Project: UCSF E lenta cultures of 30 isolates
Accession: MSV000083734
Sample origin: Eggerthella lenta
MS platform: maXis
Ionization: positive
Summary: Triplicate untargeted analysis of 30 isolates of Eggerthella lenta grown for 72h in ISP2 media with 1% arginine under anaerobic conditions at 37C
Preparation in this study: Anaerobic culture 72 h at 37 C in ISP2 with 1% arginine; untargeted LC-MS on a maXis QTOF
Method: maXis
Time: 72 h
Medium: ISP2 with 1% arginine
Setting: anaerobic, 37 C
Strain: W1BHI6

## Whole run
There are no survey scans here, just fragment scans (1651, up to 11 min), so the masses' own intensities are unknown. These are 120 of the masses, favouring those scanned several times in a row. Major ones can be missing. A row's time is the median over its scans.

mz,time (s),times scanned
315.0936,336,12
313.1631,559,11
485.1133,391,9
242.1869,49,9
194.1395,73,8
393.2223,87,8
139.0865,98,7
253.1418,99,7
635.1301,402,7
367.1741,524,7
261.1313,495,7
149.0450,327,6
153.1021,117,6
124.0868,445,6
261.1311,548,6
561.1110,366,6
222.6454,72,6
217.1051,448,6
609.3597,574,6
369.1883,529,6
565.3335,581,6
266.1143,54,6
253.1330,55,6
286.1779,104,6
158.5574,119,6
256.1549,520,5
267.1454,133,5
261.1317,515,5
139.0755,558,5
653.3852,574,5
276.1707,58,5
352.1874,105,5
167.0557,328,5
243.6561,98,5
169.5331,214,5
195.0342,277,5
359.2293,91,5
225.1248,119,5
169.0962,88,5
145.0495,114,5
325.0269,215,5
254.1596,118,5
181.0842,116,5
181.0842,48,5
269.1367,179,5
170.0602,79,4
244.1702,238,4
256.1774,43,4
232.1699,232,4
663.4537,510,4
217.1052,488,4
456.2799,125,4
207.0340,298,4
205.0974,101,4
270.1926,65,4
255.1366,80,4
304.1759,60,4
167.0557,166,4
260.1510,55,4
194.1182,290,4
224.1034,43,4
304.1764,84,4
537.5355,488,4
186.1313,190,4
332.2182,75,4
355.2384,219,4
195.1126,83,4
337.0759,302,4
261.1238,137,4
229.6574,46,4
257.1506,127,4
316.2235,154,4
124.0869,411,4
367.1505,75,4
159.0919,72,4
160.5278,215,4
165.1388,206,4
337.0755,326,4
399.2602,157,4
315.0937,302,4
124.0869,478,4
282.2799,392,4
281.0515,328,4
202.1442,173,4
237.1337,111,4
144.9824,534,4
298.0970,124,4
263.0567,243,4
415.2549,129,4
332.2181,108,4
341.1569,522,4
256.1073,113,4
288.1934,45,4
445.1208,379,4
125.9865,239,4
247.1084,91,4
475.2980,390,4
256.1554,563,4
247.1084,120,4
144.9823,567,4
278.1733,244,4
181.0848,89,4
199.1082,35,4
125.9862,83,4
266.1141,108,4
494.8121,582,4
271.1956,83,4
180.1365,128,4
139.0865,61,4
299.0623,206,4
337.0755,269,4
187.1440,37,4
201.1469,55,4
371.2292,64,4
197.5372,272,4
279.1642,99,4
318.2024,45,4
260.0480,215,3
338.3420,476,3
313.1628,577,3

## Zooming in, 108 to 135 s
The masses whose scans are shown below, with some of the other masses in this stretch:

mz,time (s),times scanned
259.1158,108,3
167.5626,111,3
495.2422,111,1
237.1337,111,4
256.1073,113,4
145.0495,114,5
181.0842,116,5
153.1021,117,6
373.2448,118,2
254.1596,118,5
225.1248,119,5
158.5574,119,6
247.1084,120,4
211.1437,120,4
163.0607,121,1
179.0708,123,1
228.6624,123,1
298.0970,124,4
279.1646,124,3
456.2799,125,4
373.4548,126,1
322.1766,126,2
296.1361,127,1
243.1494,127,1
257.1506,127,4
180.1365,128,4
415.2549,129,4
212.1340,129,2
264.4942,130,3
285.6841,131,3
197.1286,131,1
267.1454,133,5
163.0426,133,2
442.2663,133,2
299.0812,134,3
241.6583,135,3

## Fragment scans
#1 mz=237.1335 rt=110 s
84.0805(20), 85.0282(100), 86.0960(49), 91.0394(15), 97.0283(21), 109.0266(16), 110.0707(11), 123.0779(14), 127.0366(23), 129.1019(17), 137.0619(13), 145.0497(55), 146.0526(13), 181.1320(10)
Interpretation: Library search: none. Formula: undetermined. Low-mass fragments fit 110.0707 C5H8N3+, 91.0394 C3H7O3+, 86.0960 C5H12N+, 84.0805 C5H10N+.

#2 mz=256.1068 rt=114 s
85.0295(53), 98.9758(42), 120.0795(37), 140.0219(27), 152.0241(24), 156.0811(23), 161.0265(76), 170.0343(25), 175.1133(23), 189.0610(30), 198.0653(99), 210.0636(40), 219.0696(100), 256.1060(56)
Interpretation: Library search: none. Formula: undetermined. Low-mass fragments fit 156.0811 C11H10N+, 85.0295 C4H5O2+.

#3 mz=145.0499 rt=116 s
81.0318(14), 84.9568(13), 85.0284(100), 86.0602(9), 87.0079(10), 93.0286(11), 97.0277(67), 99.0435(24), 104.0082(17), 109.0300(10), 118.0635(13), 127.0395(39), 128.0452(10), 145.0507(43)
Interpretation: Composition C6H9O4+; not identified further. A better scan would help confirm this.
Assigned peaks: m/z 145.0507 precursor; m/z 127.0395 C6H7O3+; m/z 99.0435 C5H7O2+; m/z 97.0277 C5H5O2+; m/z 87.0079 C3H3O3+; m/z 85.0284 C4H5O2+

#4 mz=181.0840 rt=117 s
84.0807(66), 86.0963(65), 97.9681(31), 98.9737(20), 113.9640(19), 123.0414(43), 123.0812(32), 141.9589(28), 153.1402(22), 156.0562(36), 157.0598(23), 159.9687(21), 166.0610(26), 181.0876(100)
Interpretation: Likely inorganic or metal-containing ion. A better scan would help confirm this.

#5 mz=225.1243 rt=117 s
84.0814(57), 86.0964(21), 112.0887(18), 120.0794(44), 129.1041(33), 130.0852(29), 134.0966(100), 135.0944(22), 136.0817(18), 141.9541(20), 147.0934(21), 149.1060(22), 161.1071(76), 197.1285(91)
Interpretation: Best ion formula, uncertain: C11H17N2O3+.
Assigned peaks: m/z 197.1285 C10H17N2O2+; m/z 161.1071 C10H13N2+; m/z 134.0966 C9H12N+; m/z 86.0964 C5H12N+; m/z 84.0814 C5H10N+

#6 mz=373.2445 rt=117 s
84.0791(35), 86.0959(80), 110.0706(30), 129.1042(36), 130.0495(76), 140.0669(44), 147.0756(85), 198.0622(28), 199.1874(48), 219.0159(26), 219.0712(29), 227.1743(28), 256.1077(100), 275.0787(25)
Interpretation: Best ion formula, uncertain: C17H33N4O5+. A better scan would help confirm this.

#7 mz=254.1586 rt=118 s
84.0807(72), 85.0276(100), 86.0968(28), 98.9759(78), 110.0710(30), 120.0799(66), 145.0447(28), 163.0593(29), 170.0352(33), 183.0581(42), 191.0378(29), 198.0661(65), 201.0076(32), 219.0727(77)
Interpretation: Best ion formula, uncertain: C10H24NO6+. This ion alone may not settle the call. Some main peaks are unassigned, so the spectrum may be mixed.

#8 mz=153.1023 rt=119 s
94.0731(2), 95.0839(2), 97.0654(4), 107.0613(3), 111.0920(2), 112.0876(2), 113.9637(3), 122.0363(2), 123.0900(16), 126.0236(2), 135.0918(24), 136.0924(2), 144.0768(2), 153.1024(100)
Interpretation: C8H13N2O+; most likely C8H12N2O as [M+H]+. No structure assigned.
Assigned peaks: m/z 153.1024 precursor; m/z 135.0918 C8H11N2+; m/z 111.0920 C6H11N2+; m/z 107.0613 C6H7N2+; m/z 97.0654 C6H9O+

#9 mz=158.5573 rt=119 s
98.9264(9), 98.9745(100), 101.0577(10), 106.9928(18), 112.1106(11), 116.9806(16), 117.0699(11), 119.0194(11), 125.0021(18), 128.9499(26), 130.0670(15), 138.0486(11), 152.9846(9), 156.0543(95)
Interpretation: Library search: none. Formula: undetermined.

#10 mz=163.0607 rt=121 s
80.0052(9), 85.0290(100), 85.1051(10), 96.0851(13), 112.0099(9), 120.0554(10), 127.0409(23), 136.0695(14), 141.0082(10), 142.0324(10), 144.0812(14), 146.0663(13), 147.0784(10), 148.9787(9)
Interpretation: Composition C6H11O5+; not identified further.
Assigned peaks: m/z 85.0290 C4H5O2+

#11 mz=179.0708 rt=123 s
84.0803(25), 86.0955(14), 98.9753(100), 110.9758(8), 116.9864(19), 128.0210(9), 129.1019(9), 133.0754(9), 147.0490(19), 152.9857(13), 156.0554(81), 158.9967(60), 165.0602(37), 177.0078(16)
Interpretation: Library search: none. Formula: undetermined.

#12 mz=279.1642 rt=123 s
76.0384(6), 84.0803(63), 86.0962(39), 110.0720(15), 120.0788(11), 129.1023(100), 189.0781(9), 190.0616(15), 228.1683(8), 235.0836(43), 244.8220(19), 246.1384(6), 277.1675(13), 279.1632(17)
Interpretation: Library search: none. Formula: undetermined. Low-mass fragments fit 86.0962 C5H12N+, 84.0803 C5H10N+.

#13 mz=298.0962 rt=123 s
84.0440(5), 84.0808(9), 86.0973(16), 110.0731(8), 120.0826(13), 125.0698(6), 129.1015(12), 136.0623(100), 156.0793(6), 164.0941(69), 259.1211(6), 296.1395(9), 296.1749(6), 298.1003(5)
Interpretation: [M+H]+ of C11H15N5O3S; a weak lead is 5'-methylthioadenosine, CSCC1OC(n2cnc3c(N)ncnc32)C(O)C1O or something close to it. A better scan would help confirm this.
Assigned peaks: m/z 298.1003 precursor; m/z 164.0941 C7H10N5+; m/z 136.0623 C5H6N5+; m/z 86.0973 C5H12N+; m/z 84.0808 C5H10N+; m/z 84.0440 C4H6NO+
Candidates for C11H15N5O3S [M+H]+, with the chance of each: 5'-methylthioadenosine, CSCC1OC(n2cnc3c(N)ncnc32)C(O)C1O (0.20); CSC1C(O)C(CO)OC1n1cnc2c(N)ncnc21 (0.05); CC1(n2cnc3c(N)ncnc32)OC(CO)C(O)C1S (0.03); other (0.72)

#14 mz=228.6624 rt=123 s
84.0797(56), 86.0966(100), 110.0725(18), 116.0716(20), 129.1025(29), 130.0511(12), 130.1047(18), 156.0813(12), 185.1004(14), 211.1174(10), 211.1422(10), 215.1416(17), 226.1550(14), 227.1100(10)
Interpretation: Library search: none. Formula: undetermined.

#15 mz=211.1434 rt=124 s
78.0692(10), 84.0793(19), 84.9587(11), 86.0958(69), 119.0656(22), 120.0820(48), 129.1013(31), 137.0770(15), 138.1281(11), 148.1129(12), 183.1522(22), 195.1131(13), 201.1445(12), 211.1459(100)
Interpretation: Composition C11H19N2O2+; not identified further. A better scan would help confirm this.

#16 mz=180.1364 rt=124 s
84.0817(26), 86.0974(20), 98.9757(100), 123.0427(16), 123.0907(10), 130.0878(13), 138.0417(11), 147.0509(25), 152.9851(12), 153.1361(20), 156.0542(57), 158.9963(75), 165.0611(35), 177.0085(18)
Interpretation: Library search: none. Formula: undetermined. Low-mass fragments fit 86.0974 C5H12N+, 84.0817 C5H10N+.

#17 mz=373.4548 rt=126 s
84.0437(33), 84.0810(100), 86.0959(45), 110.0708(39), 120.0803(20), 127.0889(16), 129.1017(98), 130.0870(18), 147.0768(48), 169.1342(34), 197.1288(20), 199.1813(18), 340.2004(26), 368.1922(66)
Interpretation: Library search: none. Formula: undetermined. Low-mass fragments fit 169.1342 C9H17N2O+, 147.0768 C5H11N2O3+, 130.0870 C6H12NO2+, 120.0803 C8H10N+, 110.0708 C5H8N3+, 86.0959 C5H12N+, 84.0810 C5H10N+.

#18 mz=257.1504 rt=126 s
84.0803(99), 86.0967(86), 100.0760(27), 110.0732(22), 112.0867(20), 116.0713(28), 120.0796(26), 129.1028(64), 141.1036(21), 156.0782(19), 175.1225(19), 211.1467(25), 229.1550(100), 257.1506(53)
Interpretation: Best ion formula, uncertain: C12H21N2O4+.
Assigned peaks: m/z 257.1506 precursor; m/z 229.1550 C11H21N2O3+; m/z 175.1225 C11H15N2+; m/z 129.1028 C6H13N2O+; m/z 116.0713 C5H10NO2+; m/z 100.0760 C5H10NO+; m/z 86.0967 C5H12N+; m/z 84.0803 C5H10N+

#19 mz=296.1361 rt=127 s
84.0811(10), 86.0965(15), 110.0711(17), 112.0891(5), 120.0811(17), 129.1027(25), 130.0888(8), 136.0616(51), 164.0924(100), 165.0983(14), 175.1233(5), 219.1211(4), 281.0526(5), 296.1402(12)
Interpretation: [M+H]+ of C12H17N5O4; a weak lead is N6,N6-Dimethyladenosine, CN(C)c1ncnc2c1ncn2C1OC(CO)C(O)C1O or something close to it. Likely class: Purine nucleosides.
Assigned peaks: m/z 175.1233 C11H15N2+; m/z 129.1027 C6H13N2O+; m/z 120.0811 C8H10N+; m/z 110.0711 C5H8N3+; m/z 86.0965 C5H12N+; m/z 84.0811 C5H10N+

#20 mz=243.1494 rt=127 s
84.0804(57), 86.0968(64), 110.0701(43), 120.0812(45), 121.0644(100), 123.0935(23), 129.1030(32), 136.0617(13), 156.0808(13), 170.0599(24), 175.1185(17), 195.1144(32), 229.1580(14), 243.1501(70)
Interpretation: C15H19N2O+; most likely C15H18N2O as [M+H]+. No structure assigned. A better scan would help confirm this.
Assigned peaks: m/z 243.1501 precursor; m/z 170.0599 C11H8NO+; m/z 156.0808 C11H10N+; m/z 129.1030 C6H13N2O+; m/z 121.0644 C8H9O+; m/z 120.0812 C8H10N+; m/z 86.0968 C5H12N+; m/z 84.0804 C5H10N+

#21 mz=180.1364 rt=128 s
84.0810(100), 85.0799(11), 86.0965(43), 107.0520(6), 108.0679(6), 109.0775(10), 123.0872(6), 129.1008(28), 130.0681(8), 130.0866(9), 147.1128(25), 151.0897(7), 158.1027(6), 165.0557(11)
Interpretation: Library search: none. Formula: undetermined. Low-mass fragments fit 86.0965 C5H12N+, 84.0810 C5H10N+.

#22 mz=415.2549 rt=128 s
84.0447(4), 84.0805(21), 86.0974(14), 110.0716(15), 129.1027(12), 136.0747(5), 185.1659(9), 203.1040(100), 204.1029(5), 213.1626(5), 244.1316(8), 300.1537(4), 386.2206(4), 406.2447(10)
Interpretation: Best ion formula, uncertain: C19H35N4O6+. A better scan would help confirm this.
Assigned peaks: m/z 204.1029 C12H14NO2+; m/z 203.1040 C8H15N2O4+; m/z 185.1659 C10H21N2O+; m/z 129.1027 C6H13N2O+; m/z 110.0716 C5H8N3+; m/z 86.0974 C5H12N+; m/z 84.0805 C5H10N+; m/z 84.0447 C4H6NO+

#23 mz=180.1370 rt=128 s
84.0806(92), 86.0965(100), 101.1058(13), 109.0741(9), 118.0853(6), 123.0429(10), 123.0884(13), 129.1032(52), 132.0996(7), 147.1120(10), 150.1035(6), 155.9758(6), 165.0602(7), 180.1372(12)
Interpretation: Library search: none. Formula: undetermined. Low-mass fragments fit 86.0965 C5H12N+, 84.0806 C5H10N+.

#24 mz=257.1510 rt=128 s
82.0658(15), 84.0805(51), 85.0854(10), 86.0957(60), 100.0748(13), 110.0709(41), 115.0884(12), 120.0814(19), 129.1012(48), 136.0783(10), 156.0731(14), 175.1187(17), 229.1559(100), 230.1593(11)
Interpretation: Best ion formula, uncertain: C12H21N2O4+. A better scan would help confirm this.
Assigned peaks: m/z 229.1559 C11H21N2O3+; m/z 120.0814 C8H10N+; m/z 86.0957 C5H12N+; m/z 84.0805 C5H10N+; m/z 82.0658 C5H8N+

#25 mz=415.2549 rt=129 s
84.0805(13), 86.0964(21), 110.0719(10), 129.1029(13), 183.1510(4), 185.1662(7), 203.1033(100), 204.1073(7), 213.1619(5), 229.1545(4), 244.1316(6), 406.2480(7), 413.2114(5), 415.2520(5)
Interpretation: Best ion formula, uncertain: C19H35N4O6+. A better scan would help confirm this.
Assigned peaks: m/z 415.2520 precursor; m/z 203.1033 C8H15N2O4+; m/z 185.1662 C10H21N2O+; m/z 129.1029 C6H13N2O+; m/z 110.0719 C5H8N3+; m/z 86.0964 C5H12N+; m/z 84.0805 C5H10N+

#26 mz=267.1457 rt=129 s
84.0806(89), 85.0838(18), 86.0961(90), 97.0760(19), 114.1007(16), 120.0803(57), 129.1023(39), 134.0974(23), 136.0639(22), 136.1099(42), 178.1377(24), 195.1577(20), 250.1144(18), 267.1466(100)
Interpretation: Best ion formula, uncertain: C12H19N4O3+.
Assigned peaks: m/z 267.1466 precursor; m/z 136.0639 C7H8N2O+•; m/z 134.0974 C9H12N+; m/z 129.1023 C6H13N2O+; m/z 120.0803 C8H10N+; m/z 97.0760 C5H9N2+; m/z 86.0961 C5H12N+; m/z 84.0806 C5H10N+

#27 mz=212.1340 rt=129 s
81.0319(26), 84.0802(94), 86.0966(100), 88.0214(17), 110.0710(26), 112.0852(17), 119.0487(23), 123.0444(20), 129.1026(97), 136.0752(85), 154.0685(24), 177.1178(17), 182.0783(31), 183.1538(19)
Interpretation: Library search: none. Formula: undetermined.

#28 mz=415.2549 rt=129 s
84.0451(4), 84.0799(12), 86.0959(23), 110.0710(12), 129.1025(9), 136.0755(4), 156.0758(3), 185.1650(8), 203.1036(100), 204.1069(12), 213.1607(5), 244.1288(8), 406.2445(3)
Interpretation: Best ion formula, uncertain: C19H35N4O6+. A better scan would help confirm this.
Assigned peaks: m/z 244.1288 C10H18N3O4+; m/z 213.1607 C11H21N2O2+; m/z 203.1036 C8H15N2O4+; m/z 185.1650 C10H21N2O+; m/z 136.0755 C8H10NO+; m/z 129.1025 C6H13N2O+; m/z 110.0710 C5H8N3+; m/z 86.0959 C5H12N+; m/z 84.0799 C5H10N+; m/z 84.0451 C4H6NO+

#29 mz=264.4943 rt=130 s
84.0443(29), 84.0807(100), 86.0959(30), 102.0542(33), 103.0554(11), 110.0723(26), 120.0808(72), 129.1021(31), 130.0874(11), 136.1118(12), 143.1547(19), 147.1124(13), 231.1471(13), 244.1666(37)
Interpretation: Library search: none. Formula: undetermined.

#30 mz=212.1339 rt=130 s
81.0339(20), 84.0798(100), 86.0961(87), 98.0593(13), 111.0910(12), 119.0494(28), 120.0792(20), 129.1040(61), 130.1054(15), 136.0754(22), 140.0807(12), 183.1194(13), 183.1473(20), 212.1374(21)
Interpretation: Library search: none. Formula: undetermined.

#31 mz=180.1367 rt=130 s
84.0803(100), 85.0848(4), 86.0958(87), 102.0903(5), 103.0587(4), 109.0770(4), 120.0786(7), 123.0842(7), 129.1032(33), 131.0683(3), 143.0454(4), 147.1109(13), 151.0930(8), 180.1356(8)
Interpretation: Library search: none. Formula: undetermined. Low-mass fragments fit 86.0958 C5H12N+, 84.0803 C5H10N+.

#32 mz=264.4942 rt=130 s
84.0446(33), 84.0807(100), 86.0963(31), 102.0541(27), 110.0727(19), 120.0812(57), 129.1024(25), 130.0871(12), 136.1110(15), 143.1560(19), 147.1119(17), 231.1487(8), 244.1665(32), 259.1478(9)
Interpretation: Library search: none. Formula: undetermined.

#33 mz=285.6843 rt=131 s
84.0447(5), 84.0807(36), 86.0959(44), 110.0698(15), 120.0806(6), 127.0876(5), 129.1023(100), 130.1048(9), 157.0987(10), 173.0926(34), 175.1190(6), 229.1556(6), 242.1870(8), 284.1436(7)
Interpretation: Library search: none. Formula: undetermined. Low-mass fragments fit 84.0807 C5H10N+.

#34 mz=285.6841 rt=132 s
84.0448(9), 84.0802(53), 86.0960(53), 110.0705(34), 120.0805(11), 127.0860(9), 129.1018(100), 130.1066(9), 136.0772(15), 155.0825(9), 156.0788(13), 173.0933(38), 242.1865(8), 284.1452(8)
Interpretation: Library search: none. Formula: undetermined. Low-mass fragments fit 84.0802 C5H10N+, 84.0448 C4H6NO+.

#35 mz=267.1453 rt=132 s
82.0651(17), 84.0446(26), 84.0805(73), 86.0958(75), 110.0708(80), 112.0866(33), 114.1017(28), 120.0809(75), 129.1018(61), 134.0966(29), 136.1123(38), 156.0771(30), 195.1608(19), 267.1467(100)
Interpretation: Best ion formula, uncertain: C12H19N4O3+. A better scan would help confirm this.
Assigned peaks: m/z 267.1467 precursor; m/z 195.1608 C10H19N4+; m/z 156.0771 C6H10N3O2+; m/z 136.1123 C9H14N+; m/z 134.0966 C9H12N+; m/z 129.1018 C6H13N2O+; m/z 120.0809 C8H10N+; m/z 112.0866 C5H10N3+; m/z 110.0708 C5H8N3+; m/z 86.0958 C5H12N+; m/z 84.0805 C5H10N+; m/z 84.0446 C4H6NO+; m/z 82.0651 C5H8N+

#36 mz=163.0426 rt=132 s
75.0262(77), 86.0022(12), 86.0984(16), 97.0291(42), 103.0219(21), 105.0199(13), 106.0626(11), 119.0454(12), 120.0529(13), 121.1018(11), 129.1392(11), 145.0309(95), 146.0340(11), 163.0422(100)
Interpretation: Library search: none. Formula: undetermined. Mass differences fit H2O to 145.0309, C2H4O2 to 103.0219.

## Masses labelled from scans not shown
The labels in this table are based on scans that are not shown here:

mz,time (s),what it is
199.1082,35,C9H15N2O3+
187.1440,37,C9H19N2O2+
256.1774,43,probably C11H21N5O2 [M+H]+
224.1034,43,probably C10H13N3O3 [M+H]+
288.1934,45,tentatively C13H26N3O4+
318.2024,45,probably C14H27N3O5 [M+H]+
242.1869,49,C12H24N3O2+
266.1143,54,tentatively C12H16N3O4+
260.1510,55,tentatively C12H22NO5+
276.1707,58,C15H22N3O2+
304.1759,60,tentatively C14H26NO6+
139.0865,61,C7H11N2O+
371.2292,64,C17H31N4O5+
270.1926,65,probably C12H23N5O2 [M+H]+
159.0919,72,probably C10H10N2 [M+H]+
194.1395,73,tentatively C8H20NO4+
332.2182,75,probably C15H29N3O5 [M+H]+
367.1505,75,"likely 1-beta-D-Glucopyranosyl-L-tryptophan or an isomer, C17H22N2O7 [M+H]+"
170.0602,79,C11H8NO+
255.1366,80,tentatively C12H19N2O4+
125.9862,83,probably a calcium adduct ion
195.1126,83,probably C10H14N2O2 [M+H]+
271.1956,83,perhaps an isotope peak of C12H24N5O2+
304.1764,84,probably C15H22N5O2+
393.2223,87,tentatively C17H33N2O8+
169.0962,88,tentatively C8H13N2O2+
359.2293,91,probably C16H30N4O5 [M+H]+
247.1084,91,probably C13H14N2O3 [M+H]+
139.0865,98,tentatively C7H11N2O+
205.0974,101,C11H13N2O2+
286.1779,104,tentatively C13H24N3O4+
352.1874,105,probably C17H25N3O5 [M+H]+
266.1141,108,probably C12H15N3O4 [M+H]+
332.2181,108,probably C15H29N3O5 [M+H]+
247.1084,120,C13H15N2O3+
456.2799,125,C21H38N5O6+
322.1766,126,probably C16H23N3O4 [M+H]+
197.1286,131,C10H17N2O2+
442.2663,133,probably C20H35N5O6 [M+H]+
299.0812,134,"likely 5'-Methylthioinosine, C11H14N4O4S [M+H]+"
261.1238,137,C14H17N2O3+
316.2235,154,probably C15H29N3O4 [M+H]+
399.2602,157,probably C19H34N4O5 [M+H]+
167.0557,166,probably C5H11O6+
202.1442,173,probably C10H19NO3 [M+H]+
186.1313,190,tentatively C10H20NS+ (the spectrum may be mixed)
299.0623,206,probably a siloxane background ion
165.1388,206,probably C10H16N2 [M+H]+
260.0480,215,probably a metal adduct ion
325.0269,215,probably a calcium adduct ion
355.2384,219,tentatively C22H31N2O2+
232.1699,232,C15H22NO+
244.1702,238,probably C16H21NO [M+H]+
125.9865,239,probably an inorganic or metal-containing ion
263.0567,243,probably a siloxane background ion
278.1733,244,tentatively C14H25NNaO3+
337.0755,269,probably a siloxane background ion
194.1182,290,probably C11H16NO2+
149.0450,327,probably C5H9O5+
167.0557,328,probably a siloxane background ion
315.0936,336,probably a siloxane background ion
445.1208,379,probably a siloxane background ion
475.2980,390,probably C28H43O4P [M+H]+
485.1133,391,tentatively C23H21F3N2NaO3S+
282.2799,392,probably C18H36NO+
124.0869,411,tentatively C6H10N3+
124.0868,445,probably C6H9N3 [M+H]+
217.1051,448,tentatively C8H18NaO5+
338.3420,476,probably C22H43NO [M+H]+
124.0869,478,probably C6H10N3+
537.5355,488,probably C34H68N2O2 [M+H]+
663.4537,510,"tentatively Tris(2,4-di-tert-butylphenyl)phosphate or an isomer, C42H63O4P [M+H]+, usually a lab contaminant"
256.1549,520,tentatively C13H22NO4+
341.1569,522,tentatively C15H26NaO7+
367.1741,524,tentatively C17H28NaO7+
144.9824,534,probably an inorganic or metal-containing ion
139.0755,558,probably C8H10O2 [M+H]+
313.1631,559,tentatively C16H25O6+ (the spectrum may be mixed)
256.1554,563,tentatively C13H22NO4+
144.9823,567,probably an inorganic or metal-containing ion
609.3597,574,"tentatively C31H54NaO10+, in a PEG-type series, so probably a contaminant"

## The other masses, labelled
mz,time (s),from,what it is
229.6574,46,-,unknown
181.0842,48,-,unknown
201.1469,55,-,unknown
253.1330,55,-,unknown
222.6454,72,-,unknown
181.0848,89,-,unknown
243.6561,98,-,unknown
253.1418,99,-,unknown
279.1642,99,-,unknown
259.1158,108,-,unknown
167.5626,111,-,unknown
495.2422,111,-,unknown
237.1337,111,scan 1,unknown
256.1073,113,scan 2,unknown
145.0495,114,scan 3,probably C6H9O4+
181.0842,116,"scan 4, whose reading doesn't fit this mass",unknown
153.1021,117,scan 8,probably C8H12N2O [M+H]+
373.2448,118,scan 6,tentatively C17H33N4O5+
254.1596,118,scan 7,tentatively C10H24NO6+ (the spectrum may be mixed)
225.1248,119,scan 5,tentatively C11H17N2O3+
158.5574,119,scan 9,unknown
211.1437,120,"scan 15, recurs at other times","probably C11H19N2O2+ (perhaps background, or a peak's tail)"
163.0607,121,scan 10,C6H11O5+
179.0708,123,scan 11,unknown
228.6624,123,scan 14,unknown
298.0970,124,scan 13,"tentatively 5'-methylthioadenosine or an isomer, C11H15N5O3S [M+H]+"
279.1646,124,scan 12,unknown
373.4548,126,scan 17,unknown
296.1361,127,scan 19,"tentatively N6,N6-Dimethyladenosine or an isomer, C12H17N5O4 [M+H]+"
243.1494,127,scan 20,probably C15H18N2O [M+H]+
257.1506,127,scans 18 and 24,tentatively C12H21N2O4+
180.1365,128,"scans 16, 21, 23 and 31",unknown
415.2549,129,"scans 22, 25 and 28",tentatively C19H35N4O6+
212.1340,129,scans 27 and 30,unknown
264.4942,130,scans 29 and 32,unknown
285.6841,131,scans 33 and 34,unknown
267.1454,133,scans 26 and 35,tentatively C12H19N4O3+
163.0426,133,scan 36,unknown
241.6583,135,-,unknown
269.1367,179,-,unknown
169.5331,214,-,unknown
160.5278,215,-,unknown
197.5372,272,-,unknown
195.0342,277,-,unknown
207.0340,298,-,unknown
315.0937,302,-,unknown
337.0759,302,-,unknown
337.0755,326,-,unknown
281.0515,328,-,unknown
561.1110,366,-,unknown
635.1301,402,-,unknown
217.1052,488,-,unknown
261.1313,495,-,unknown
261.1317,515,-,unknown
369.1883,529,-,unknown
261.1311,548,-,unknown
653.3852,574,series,"likely an ethoxylated polymer, one of a series 44.026 Da apart in neutral mass"
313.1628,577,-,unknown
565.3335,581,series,"likely an ethoxylated polymer, one of a series 44.026 Da apart in neutral mass"
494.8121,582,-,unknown